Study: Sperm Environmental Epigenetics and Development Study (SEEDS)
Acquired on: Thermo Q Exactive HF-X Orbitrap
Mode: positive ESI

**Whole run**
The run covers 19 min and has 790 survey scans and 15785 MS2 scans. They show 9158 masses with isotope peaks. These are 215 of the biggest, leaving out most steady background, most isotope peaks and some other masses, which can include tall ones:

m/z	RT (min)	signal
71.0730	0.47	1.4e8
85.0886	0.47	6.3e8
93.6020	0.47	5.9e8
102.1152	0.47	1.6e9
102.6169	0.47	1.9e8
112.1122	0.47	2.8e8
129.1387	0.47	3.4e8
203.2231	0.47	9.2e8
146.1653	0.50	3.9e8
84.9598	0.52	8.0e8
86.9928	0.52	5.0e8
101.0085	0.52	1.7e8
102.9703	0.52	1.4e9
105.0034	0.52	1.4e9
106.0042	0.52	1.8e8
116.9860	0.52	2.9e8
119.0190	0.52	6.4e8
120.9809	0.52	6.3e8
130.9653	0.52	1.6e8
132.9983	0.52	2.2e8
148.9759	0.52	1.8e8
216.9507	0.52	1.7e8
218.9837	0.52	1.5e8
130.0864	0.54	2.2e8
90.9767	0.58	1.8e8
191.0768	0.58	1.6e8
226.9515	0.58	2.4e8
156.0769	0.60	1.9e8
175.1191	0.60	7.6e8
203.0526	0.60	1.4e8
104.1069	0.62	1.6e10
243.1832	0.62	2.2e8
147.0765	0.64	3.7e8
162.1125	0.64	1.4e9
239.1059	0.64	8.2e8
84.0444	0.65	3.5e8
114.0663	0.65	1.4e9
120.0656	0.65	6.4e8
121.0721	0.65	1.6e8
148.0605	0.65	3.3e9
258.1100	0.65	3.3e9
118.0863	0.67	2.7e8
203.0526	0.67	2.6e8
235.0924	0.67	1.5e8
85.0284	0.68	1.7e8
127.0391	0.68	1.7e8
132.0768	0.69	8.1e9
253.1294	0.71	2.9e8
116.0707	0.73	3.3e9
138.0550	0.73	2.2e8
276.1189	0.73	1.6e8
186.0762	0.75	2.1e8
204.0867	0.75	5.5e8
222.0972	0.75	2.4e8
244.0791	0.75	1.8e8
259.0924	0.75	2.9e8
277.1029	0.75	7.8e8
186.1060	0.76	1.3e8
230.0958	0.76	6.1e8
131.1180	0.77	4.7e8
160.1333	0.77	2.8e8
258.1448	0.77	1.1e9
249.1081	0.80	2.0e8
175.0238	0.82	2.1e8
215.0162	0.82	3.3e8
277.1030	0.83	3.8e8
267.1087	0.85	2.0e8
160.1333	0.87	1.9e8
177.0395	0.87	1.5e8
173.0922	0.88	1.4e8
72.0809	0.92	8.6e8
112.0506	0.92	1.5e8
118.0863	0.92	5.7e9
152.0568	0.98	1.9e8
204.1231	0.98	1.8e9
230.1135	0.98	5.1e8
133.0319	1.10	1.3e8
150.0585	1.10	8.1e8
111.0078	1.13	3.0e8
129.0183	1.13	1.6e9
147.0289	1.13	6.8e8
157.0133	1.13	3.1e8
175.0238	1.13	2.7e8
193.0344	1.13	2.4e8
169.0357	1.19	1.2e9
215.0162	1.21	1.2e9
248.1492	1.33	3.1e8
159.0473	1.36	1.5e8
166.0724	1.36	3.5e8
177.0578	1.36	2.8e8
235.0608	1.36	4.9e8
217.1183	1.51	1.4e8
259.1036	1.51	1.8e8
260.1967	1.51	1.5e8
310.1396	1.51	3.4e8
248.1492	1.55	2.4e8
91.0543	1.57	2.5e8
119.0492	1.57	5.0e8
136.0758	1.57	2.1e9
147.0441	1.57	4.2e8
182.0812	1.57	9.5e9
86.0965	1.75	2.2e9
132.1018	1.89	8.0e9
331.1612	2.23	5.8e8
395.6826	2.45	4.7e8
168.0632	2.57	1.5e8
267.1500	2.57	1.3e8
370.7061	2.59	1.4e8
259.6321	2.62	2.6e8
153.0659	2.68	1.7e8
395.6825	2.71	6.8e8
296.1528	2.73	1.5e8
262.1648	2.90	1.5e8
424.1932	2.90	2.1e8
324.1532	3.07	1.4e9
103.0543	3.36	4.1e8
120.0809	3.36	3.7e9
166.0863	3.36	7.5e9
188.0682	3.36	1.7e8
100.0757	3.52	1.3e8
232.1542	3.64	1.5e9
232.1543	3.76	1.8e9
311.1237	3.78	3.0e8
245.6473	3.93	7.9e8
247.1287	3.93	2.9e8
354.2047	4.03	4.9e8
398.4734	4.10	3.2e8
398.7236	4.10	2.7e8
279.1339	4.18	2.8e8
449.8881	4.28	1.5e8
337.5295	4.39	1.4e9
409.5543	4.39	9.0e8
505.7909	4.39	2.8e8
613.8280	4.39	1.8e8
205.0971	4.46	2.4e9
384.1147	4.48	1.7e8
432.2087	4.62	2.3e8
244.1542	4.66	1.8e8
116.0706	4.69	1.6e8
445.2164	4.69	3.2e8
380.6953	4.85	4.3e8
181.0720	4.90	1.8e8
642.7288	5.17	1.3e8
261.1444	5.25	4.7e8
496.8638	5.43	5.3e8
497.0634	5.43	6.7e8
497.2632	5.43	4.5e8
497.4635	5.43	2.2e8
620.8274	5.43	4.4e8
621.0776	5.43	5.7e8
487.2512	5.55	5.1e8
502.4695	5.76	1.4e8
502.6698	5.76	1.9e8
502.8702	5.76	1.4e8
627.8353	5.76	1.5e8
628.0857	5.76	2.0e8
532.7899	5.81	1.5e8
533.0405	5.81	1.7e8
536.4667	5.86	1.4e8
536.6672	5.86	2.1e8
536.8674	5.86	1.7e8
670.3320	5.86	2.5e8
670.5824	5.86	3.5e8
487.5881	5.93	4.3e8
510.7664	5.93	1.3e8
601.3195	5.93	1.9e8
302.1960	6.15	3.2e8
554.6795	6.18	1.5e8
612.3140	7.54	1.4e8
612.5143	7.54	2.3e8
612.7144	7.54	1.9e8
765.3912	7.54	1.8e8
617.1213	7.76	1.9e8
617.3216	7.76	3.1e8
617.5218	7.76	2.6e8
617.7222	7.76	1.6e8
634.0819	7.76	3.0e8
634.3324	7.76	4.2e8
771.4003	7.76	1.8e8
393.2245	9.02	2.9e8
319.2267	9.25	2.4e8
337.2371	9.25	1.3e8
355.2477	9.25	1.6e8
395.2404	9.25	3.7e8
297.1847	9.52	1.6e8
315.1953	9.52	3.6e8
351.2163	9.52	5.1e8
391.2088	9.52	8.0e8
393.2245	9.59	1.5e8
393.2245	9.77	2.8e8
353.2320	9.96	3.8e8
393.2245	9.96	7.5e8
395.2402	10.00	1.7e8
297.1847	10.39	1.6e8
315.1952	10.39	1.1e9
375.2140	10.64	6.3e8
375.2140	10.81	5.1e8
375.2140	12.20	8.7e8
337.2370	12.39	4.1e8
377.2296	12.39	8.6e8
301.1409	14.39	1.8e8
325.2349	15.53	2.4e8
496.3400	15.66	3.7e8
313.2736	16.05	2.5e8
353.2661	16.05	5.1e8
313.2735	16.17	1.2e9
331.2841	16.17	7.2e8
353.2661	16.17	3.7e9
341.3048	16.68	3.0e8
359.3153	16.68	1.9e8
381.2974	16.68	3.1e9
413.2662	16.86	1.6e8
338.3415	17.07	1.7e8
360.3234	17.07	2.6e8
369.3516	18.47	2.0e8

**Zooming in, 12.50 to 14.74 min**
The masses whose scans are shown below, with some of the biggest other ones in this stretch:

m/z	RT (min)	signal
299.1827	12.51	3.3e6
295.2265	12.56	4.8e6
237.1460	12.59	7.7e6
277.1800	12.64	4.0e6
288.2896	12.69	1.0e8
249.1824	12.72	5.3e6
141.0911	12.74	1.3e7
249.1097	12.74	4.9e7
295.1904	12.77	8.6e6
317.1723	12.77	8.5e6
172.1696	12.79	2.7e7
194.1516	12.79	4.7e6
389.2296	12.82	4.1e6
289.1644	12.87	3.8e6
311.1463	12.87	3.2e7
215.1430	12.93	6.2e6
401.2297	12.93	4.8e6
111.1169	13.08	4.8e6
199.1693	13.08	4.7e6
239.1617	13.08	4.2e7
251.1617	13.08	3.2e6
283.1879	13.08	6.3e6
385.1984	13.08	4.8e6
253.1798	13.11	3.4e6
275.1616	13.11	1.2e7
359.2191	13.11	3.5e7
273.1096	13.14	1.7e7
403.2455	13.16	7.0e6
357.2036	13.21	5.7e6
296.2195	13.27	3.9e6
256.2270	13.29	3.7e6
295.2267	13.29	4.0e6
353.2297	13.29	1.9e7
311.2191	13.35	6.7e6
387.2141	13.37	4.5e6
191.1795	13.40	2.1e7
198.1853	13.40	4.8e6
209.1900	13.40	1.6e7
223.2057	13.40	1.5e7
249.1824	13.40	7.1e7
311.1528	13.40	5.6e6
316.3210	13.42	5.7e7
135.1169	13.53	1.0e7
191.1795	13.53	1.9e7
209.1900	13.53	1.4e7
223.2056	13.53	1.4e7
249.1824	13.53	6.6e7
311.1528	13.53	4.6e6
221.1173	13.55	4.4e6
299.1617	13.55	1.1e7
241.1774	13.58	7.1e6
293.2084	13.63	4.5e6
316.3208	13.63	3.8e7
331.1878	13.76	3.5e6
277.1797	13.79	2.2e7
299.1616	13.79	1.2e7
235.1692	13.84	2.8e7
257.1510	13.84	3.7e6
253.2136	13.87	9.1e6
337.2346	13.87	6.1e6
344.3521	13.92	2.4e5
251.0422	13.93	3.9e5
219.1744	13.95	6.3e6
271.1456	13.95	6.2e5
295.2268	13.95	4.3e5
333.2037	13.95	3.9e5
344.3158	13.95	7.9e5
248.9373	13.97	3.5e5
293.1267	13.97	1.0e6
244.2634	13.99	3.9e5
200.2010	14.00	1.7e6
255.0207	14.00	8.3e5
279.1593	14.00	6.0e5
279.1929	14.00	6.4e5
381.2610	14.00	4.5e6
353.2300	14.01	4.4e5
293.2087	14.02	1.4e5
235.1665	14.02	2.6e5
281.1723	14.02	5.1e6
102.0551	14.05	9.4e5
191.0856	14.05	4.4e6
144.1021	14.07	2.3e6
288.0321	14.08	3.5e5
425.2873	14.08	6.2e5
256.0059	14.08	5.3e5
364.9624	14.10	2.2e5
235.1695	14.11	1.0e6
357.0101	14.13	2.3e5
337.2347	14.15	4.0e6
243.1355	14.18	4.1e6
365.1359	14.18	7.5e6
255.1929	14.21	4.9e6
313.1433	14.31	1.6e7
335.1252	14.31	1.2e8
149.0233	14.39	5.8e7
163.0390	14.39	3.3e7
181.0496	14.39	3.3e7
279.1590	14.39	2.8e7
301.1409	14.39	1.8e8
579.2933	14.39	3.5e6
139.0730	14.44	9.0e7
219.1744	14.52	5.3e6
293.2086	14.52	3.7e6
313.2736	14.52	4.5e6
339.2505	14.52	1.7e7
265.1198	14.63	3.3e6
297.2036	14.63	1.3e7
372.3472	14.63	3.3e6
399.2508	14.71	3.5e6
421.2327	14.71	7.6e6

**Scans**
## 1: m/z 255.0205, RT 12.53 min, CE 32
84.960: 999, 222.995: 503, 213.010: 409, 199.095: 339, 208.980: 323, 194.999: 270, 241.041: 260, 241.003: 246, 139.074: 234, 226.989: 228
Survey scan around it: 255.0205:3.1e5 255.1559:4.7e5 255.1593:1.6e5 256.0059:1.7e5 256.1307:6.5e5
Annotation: Probably not a sample metabolite as such: calcium adduct ion, CaC6H15O6S+. The spectrum may be mixed.

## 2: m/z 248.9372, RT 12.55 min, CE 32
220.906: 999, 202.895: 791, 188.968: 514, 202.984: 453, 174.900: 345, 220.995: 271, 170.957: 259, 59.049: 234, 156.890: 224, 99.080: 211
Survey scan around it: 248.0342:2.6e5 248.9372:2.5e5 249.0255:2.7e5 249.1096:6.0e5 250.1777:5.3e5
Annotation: Likely inorganic or metal-containing ion. The spectrum may be mixed.

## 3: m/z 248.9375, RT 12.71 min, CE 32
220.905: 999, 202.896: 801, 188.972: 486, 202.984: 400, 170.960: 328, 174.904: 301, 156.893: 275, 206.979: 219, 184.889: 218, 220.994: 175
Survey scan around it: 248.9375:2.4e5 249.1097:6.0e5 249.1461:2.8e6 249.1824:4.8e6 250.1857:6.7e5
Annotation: Likely inorganic or metal-containing ion. The spectrum may be mixed.

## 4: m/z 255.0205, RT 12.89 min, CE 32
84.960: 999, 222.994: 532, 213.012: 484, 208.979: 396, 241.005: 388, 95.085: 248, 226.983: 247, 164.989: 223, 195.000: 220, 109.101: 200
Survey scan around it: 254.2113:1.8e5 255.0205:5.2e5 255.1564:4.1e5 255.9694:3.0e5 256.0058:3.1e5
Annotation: Probably not a sample metabolite as such: calcium adduct ion, CaC6H15O6S+. The spectrum may be mixed.

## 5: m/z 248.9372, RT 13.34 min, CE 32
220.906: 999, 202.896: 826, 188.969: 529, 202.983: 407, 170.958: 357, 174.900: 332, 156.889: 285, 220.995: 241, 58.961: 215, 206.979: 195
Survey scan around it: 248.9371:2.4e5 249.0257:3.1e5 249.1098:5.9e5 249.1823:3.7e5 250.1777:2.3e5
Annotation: Likely inorganic or metal-containing ion. The spectrum may be mixed.

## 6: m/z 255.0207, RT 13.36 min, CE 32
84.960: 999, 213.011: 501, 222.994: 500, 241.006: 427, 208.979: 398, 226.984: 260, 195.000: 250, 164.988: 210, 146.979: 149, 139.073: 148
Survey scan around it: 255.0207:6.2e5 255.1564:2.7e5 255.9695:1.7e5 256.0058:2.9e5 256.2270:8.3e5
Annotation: Probably not a sample metabolite as such: calcium adduct ion, CaC6H15O6S+.

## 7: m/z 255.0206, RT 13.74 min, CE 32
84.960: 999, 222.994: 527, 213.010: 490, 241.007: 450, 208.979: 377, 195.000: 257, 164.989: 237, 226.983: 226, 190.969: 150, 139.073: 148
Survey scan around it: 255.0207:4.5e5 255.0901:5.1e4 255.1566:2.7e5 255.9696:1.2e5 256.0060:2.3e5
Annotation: Probably not a sample metabolite as such: calcium adduct ion, CaC6H15O6S+.

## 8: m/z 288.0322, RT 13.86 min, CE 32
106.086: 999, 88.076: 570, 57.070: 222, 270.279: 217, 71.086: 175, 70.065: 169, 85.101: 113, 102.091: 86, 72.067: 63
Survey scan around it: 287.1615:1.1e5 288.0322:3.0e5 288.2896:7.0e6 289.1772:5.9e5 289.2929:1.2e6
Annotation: Low-mass fragments fit 85.101 C6H13+, 71.086 C5H11+, 70.065 C4H8N+, 57.070 C4H9+. The spectrum may be mixed.

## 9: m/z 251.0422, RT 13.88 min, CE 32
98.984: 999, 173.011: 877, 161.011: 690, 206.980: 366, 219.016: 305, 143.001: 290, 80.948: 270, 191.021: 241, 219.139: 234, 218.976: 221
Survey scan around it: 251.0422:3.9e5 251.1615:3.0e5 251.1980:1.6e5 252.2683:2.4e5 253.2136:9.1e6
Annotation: Likely metal adduct ion. The spectrum may be mixed.

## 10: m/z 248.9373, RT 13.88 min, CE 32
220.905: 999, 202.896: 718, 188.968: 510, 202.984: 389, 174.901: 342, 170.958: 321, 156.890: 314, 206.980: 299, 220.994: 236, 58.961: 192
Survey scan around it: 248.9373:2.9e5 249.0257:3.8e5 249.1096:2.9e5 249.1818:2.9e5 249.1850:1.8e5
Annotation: Likely inorganic or metal-containing ion. The spectrum may be mixed.

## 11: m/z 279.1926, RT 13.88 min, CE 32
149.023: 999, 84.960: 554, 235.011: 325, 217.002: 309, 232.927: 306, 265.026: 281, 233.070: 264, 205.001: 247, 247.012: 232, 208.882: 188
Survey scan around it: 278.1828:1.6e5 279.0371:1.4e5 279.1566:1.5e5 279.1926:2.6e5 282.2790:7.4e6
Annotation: No confident match or formula. The spectrum may be mixed.

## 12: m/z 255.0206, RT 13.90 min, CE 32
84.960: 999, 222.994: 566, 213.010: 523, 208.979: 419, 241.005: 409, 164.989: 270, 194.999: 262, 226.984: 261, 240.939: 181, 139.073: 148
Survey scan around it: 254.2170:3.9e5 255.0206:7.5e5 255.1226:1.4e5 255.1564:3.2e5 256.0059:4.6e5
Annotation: Probably not a sample metabolite as such: calcium adduct ion, CaC6H15O6S+.

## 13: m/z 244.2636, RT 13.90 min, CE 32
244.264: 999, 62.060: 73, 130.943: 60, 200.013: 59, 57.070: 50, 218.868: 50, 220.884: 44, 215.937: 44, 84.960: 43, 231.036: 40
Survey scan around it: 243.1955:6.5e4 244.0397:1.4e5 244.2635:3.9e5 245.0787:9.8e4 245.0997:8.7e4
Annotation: Likely formula C15H33NO ([M+H]+, ion C15H34NO+).

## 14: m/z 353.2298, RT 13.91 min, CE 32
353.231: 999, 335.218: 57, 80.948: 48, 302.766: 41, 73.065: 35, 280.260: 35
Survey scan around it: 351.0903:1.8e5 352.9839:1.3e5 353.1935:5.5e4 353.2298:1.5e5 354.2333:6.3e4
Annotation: Best ion formula, uncertain: C18H34NaO5+. This ion alone may not settle the call. The spectrum may be mixed.

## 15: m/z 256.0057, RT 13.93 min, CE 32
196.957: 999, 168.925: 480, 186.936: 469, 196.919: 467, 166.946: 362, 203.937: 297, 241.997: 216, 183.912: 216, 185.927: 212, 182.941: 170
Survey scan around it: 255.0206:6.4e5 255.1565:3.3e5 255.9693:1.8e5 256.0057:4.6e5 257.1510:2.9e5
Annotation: Likely inorganic or metal-containing ion.

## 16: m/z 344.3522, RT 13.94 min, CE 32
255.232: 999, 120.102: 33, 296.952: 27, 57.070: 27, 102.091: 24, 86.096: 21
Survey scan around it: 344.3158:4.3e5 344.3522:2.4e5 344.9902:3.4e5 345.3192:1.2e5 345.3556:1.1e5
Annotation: Formula candidates: C21H46NO2+, score 0.13. The spectrum may be mixed.

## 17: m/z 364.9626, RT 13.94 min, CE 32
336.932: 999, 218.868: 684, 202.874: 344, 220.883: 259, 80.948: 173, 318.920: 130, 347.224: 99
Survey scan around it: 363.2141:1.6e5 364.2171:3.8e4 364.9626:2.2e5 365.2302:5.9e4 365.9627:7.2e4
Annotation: Likely inorganic or metal-containing ion.

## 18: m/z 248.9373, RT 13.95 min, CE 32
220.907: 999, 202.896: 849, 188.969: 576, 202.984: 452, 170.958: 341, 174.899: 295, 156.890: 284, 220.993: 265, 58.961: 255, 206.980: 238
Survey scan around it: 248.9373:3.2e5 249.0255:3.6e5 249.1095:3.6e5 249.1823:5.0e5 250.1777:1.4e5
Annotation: Likely inorganic or metal-containing ion. The spectrum may be mixed.

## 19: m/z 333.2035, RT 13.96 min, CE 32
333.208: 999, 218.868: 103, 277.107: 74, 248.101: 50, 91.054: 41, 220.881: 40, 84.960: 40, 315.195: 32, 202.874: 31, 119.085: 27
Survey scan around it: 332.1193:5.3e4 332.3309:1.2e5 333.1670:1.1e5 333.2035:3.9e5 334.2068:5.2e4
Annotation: Low-mass fragments fit 119.085 C9H11+, 91.054 C7H7+.

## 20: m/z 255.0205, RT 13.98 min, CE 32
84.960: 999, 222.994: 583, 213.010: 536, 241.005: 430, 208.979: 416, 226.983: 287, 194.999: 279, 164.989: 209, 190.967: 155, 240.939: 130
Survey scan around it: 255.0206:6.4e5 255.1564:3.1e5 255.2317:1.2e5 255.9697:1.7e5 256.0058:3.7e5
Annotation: Probably not a sample metabolite as such: calcium adduct ion, CaC6H15O6S+. The spectrum may be mixed.

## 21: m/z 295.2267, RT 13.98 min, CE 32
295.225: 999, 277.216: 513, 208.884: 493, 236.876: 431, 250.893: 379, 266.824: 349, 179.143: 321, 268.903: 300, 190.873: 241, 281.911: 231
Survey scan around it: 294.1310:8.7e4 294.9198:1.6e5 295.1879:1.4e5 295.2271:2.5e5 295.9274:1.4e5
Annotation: Losses from the precursor: H2O to 277.216. The spectrum may be mixed.

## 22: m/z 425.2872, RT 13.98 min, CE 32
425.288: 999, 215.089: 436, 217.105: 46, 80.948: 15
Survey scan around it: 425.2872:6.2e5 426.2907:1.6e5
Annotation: Best ion formula, uncertain: C22H42NaO6+.
Peak assignments:
- 425.288: C22H42NaO6+ precursor
- 217.105: C8H18NaO5+
- 215.089: C8H16NaO5+

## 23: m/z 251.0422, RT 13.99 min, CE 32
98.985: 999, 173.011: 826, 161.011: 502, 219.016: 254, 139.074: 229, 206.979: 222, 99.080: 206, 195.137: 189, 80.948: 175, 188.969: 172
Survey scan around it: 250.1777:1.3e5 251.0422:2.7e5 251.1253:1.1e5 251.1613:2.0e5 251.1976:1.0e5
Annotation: Likely metal adduct ion. The spectrum may be mixed.

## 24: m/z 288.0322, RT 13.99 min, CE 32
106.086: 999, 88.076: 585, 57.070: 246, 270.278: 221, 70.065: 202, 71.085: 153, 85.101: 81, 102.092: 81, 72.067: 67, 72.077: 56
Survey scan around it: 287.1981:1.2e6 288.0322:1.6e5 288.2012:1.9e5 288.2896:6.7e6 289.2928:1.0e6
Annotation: Low-mass fragments fit 85.101 C6H13+, 71.085 C5H11+, 70.065 C4H8N+, 57.070 C4H9+. The spectrum may be mixed.

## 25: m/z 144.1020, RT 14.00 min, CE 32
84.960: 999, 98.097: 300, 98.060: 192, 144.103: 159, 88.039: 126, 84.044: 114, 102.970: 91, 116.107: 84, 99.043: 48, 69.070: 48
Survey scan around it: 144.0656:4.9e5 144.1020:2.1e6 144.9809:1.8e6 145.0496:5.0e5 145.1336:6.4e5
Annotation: Ion formula C7H14NO2+; adduct and structure open.

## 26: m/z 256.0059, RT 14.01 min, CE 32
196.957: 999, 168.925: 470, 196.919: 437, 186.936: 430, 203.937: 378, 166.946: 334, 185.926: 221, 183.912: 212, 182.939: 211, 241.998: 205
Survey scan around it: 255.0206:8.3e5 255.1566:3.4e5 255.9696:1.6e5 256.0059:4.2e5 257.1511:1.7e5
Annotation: Likely inorganic or metal-containing ion.

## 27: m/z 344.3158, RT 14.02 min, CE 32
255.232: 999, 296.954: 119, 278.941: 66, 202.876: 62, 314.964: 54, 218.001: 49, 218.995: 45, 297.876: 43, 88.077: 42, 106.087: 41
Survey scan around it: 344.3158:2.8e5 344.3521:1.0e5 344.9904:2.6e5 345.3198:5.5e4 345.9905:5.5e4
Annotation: Ion formula C20H42NO3+; adduct and structure open. This scan alone may not settle the call. The spectrum may be mixed.
Peak assignments:
- 255.232: C16H31O2+ loss of C4H11NO
- 106.087: C4H12NO2+
- 88.077: C4H10NO+

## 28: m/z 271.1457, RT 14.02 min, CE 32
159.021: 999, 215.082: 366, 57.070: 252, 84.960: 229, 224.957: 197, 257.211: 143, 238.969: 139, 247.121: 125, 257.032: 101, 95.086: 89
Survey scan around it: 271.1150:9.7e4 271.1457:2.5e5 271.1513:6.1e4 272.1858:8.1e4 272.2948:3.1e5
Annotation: Losses from the precursor: C4H8 to 215.082. Low-mass fragments fit 95.086 C7H11+, 57.070 C4H9+. The spectrum may be mixed.

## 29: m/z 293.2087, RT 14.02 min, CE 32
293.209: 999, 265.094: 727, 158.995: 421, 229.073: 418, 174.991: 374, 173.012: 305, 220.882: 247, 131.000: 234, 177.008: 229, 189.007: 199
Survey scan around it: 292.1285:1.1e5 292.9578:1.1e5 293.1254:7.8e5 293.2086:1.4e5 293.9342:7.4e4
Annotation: Ion formula C16H30NaO3+; adduct and structure open. This ion alone may not settle the call. Much of the strong signal is not assigned to this ion. The spectrum may be mixed.

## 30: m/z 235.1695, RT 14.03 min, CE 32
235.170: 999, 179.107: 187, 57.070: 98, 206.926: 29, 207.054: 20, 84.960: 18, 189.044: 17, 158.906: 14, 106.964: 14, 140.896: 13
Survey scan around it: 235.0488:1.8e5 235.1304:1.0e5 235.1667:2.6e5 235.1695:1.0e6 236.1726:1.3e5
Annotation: Likely formula C15H22O2 ([M+H]+, ion C15H23O2+). This scan alone may not settle the call.
Peak assignments:
- 235.170: C15H23O2+ precursor
- 179.107: C11H15O2+ loss of C4H8
- 57.070: C4H9+

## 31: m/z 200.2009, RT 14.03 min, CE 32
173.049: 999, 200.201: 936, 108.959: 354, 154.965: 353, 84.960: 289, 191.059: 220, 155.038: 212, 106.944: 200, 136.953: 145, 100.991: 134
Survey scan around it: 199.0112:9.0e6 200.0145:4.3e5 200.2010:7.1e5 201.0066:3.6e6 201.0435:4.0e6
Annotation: Best ion formula, uncertain: C12H26NO+. Much of the strong signal is not assigned to this ion.

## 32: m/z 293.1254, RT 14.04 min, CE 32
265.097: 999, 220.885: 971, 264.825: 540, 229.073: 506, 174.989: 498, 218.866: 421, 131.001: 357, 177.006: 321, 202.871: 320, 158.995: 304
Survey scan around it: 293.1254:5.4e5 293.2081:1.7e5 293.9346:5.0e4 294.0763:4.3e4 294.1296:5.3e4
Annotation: Unassigned.

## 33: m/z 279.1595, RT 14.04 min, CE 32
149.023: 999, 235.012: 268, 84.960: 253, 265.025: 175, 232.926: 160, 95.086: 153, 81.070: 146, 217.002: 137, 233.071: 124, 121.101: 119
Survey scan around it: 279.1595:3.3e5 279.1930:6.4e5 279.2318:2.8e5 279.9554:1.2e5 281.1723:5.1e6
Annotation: Tentatively Dibutyl phthalate, CCCCOC(=O)c1ccccc1C(=O)OCCCC or a related isomer (C16H22O4, [M+H]+). The spectrum may be mixed.

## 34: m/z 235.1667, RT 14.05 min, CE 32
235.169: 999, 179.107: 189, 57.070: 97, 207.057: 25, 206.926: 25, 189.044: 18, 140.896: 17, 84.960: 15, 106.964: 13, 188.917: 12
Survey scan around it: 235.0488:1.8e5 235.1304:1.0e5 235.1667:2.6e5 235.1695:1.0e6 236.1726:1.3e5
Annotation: Likely formula C15H22O2 ([M+H]+, ion C15H23O2+).
Peak assignments:
- 235.169: C15H23O2+ precursor
- 179.107: C11H15O2+ loss of C4H8
- 57.070: C4H9+

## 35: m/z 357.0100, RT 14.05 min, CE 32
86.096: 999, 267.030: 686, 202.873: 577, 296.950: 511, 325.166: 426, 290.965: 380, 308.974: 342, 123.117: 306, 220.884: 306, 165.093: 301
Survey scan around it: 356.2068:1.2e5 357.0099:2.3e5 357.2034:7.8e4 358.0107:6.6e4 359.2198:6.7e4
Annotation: Likely inorganic or metal-containing ion.

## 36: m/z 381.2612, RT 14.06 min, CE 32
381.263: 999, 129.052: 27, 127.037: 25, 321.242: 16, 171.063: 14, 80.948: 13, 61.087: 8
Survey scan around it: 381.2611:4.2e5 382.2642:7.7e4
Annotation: Likely formula C20H38O5 ([M+Na]+, ion C20H38NaO5+).
Peak assignments:
- 381.263: C20H38NaO5+ precursor
- 321.242: C20H33O3+
- 171.063: C6H12NaO4+
- 129.052: C4H10NaO3+
- 127.037: C4H8NaO3+

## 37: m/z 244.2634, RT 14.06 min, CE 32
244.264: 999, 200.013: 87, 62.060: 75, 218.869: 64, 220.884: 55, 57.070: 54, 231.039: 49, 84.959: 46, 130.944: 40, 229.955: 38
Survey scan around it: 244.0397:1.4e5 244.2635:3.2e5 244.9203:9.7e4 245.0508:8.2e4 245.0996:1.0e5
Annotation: Likely formula C15H33NO ([M+H]+, ion C15H34NO+). The spectrum may be mixed.

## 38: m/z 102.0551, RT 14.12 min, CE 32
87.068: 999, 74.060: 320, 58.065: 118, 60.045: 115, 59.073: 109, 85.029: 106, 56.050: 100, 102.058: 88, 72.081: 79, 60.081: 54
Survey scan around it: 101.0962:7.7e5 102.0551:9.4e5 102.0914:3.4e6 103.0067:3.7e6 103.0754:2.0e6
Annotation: Likely formula C4H7NO2 ([M+H]+, ion C4H8NO2+). The spectrum may be mixed.

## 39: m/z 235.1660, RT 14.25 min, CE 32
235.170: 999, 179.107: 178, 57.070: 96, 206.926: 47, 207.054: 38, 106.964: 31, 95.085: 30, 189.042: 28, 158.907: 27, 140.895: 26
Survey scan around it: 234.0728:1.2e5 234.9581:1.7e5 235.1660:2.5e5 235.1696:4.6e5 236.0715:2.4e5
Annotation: Low-mass fragments fit 95.085 C7H11+, 57.070 C4H9+. The spectrum may be mixed.

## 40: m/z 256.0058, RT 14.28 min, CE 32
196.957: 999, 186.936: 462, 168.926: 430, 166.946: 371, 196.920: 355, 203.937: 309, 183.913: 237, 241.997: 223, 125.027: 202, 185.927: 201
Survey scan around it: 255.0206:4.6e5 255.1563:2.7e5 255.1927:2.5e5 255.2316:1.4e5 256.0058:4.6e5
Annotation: Likely inorganic or metal-containing ion.

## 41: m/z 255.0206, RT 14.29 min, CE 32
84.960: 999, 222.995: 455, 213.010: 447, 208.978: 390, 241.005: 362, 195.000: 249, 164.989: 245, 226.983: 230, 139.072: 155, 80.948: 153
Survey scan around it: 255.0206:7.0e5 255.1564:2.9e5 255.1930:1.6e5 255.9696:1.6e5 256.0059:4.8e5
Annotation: Probably not a sample metabolite as such: calcium adduct ion, CaC6H15O6S+. The spectrum may be mixed.

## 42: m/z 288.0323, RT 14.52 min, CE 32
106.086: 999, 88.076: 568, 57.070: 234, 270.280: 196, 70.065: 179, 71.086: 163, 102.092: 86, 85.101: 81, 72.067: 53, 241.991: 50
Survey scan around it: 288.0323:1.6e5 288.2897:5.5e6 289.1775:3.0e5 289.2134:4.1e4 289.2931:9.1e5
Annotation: Low-mass fragments fit 85.101 C6H13+, 71.086 C5H11+, 70.065 C4H8N+, 57.070 C4H9+. The spectrum may be mixed.

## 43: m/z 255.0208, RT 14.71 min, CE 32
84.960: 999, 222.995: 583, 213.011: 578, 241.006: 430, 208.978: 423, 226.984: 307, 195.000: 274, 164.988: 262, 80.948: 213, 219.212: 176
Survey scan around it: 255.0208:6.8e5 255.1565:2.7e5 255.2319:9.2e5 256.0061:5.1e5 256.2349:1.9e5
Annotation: Probably not a sample metabolite as such: calcium adduct ion, CaC6H15O6S+. The spectrum may be mixed.

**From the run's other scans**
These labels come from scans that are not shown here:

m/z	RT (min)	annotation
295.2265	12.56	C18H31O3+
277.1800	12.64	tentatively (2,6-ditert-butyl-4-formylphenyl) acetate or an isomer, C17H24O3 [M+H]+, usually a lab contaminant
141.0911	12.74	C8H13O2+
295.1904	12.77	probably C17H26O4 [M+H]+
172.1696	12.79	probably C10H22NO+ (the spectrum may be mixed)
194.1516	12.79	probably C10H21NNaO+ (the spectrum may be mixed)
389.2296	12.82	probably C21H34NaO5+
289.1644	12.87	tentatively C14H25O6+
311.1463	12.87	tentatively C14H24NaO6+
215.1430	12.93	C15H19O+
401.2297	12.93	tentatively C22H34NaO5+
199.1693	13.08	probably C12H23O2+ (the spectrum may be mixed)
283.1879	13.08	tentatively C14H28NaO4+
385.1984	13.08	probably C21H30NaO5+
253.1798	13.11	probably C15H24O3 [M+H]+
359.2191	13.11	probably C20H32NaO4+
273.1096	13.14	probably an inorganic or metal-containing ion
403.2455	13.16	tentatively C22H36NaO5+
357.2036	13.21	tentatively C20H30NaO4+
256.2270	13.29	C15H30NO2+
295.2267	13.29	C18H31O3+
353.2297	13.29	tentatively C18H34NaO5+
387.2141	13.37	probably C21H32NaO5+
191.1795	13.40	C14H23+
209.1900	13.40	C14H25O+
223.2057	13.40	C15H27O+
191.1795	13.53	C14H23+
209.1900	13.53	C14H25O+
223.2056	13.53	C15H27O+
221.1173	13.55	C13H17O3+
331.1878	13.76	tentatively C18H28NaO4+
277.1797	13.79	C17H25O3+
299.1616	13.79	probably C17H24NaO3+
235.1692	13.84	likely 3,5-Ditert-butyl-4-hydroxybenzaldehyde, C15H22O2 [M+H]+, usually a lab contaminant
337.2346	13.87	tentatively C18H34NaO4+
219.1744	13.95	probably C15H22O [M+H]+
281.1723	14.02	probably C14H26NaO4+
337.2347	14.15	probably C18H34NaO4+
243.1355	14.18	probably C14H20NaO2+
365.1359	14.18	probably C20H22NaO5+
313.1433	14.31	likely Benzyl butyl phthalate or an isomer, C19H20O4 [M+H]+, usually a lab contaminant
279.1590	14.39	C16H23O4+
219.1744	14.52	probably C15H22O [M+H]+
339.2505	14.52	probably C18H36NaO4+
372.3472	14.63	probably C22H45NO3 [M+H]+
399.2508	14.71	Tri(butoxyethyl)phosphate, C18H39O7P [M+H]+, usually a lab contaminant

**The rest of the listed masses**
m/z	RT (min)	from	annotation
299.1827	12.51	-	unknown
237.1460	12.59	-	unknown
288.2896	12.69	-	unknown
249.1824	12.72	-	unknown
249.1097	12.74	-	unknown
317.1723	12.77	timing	probably [M+Na]+ of the molecule that gives 295.1904 (C17H26O4)
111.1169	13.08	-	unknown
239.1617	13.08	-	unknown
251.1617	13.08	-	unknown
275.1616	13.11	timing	probably [M+Na]+ of the molecule that gives 253.1798 (C15H24O3)
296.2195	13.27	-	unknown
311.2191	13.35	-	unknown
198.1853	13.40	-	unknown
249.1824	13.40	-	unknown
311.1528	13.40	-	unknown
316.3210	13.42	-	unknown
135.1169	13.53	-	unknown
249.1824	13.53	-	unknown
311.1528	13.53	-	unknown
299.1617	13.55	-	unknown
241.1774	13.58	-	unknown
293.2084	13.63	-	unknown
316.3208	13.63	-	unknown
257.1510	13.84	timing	probably [M+Na]+ of the molecule that gives 235.1692 (likely 3,5-Ditert-butyl-4-hydroxybenzaldehyde), usually a lab contaminant
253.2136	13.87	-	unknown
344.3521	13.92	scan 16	unknown
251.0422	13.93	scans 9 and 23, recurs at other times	probably a metal adduct ion (perhaps background, or a peak's tail)
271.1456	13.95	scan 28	unknown
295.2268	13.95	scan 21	unknown
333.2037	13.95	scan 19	unknown
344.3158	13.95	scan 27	probably C20H42NO3+ (the spectrum may be mixed)
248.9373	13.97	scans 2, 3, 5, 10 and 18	probably an inorganic or metal-containing ion
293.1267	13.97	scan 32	unknown
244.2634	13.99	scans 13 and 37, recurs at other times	probably C15H33NO [M+H]+ (perhaps background, or a peak's tail)
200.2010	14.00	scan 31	tentatively C12H26NO+ (the spectrum may be mixed)
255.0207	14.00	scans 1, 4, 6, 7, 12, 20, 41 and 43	probably a calcium adduct ion
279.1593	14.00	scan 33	tentatively Dibutyl phthalate or an isomer, C16H22O4 [M+H]+ (the spectrum may be mixed), usually a lab contaminant
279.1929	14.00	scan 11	unknown
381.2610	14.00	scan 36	probably C20H38O5 [M+Na]+
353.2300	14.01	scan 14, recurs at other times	tentatively C18H34NaO5+ (the spectrum may be mixed) (perhaps background, or a peak's tail)
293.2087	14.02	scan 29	probably C16H30NaO3+ (the spectrum may be mixed)
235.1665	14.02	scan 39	unknown
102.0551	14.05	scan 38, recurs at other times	probably C4H7NO2 [M+H]+ (the spectrum may be mixed) (perhaps background, or a peak's tail)
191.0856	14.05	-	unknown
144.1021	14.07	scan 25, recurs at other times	probably C7H14NO2+ (perhaps background, or a peak's tail)
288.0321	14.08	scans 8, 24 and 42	unknown
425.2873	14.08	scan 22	tentatively C22H42NaO6+
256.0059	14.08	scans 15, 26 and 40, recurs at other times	probably an inorganic or metal-containing ion (perhaps background, or a peak's tail)
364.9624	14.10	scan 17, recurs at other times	probably an inorganic or metal-containing ion (perhaps background, or a peak's tail)
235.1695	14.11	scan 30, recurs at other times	probably C15H22O2 [M+H]+ (perhaps background, or a peak's tail)
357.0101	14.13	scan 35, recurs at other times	probably an inorganic or metal-containing ion (perhaps background, or a peak's tail)
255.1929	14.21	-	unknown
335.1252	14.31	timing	probably [M+Na]+ of the molecule that gives 313.1433 (likely Benzyl butyl phthalate or an isomer), usually a lab contaminant
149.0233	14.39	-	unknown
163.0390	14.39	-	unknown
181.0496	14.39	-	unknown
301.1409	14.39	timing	probably [M+Na]+ of the molecule that gives 279.1590 (C16H22O4)
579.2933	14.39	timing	probably [2M+Na]+ of the molecule that gives 279.1590 (C16H22O4)
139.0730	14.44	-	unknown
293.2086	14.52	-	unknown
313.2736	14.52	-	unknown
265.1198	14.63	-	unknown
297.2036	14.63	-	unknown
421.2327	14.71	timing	probably [M+Na]+ of the molecule that gives 399.2508 (Tri(butoxyethyl)phosphate), usually a lab contaminant

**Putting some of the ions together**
- At 12.77 min, 2 masses probably come from one molecule, C17H26O4: 295.1904 [M+H]+ and 317.1723 [M+Na]+.
- At 13.11 min, 2 masses probably come from one molecule, C15H24O3: 253.1798 [M+H]+ and 275.1616 [M+Na]+.
- At 13.84 min, 2 masses probably come from one molecule, likely 3,5-Ditert-butyl-4-hydroxybenzaldehyde (C15H22O2), usually a lab contaminant: 235.1692 [M+H]+ and 257.1510 [M+Na]+.
- At 14.31 min, 2 masses probably come from one molecule, likely Benzyl butyl phthalate or an isomer (C19H20O4), usually a lab contaminant: 313.1433 [M+H]+ and 335.1252 [M+Na]+.
- At 14.39 min, 3 masses probably come from one molecule, C16H22O4: 279.1590 [M+H]+, 301.1409 [M+Na]+ and 579.2933 [2M+Na]+.
- At 14.71 min, 2 masses probably come from one molecule, Tri(butoxyethyl)phosphate (C18H39O7P), usually a lab contaminant: 399.2508 [M+H]+ and 421.2327 [M+Na]+.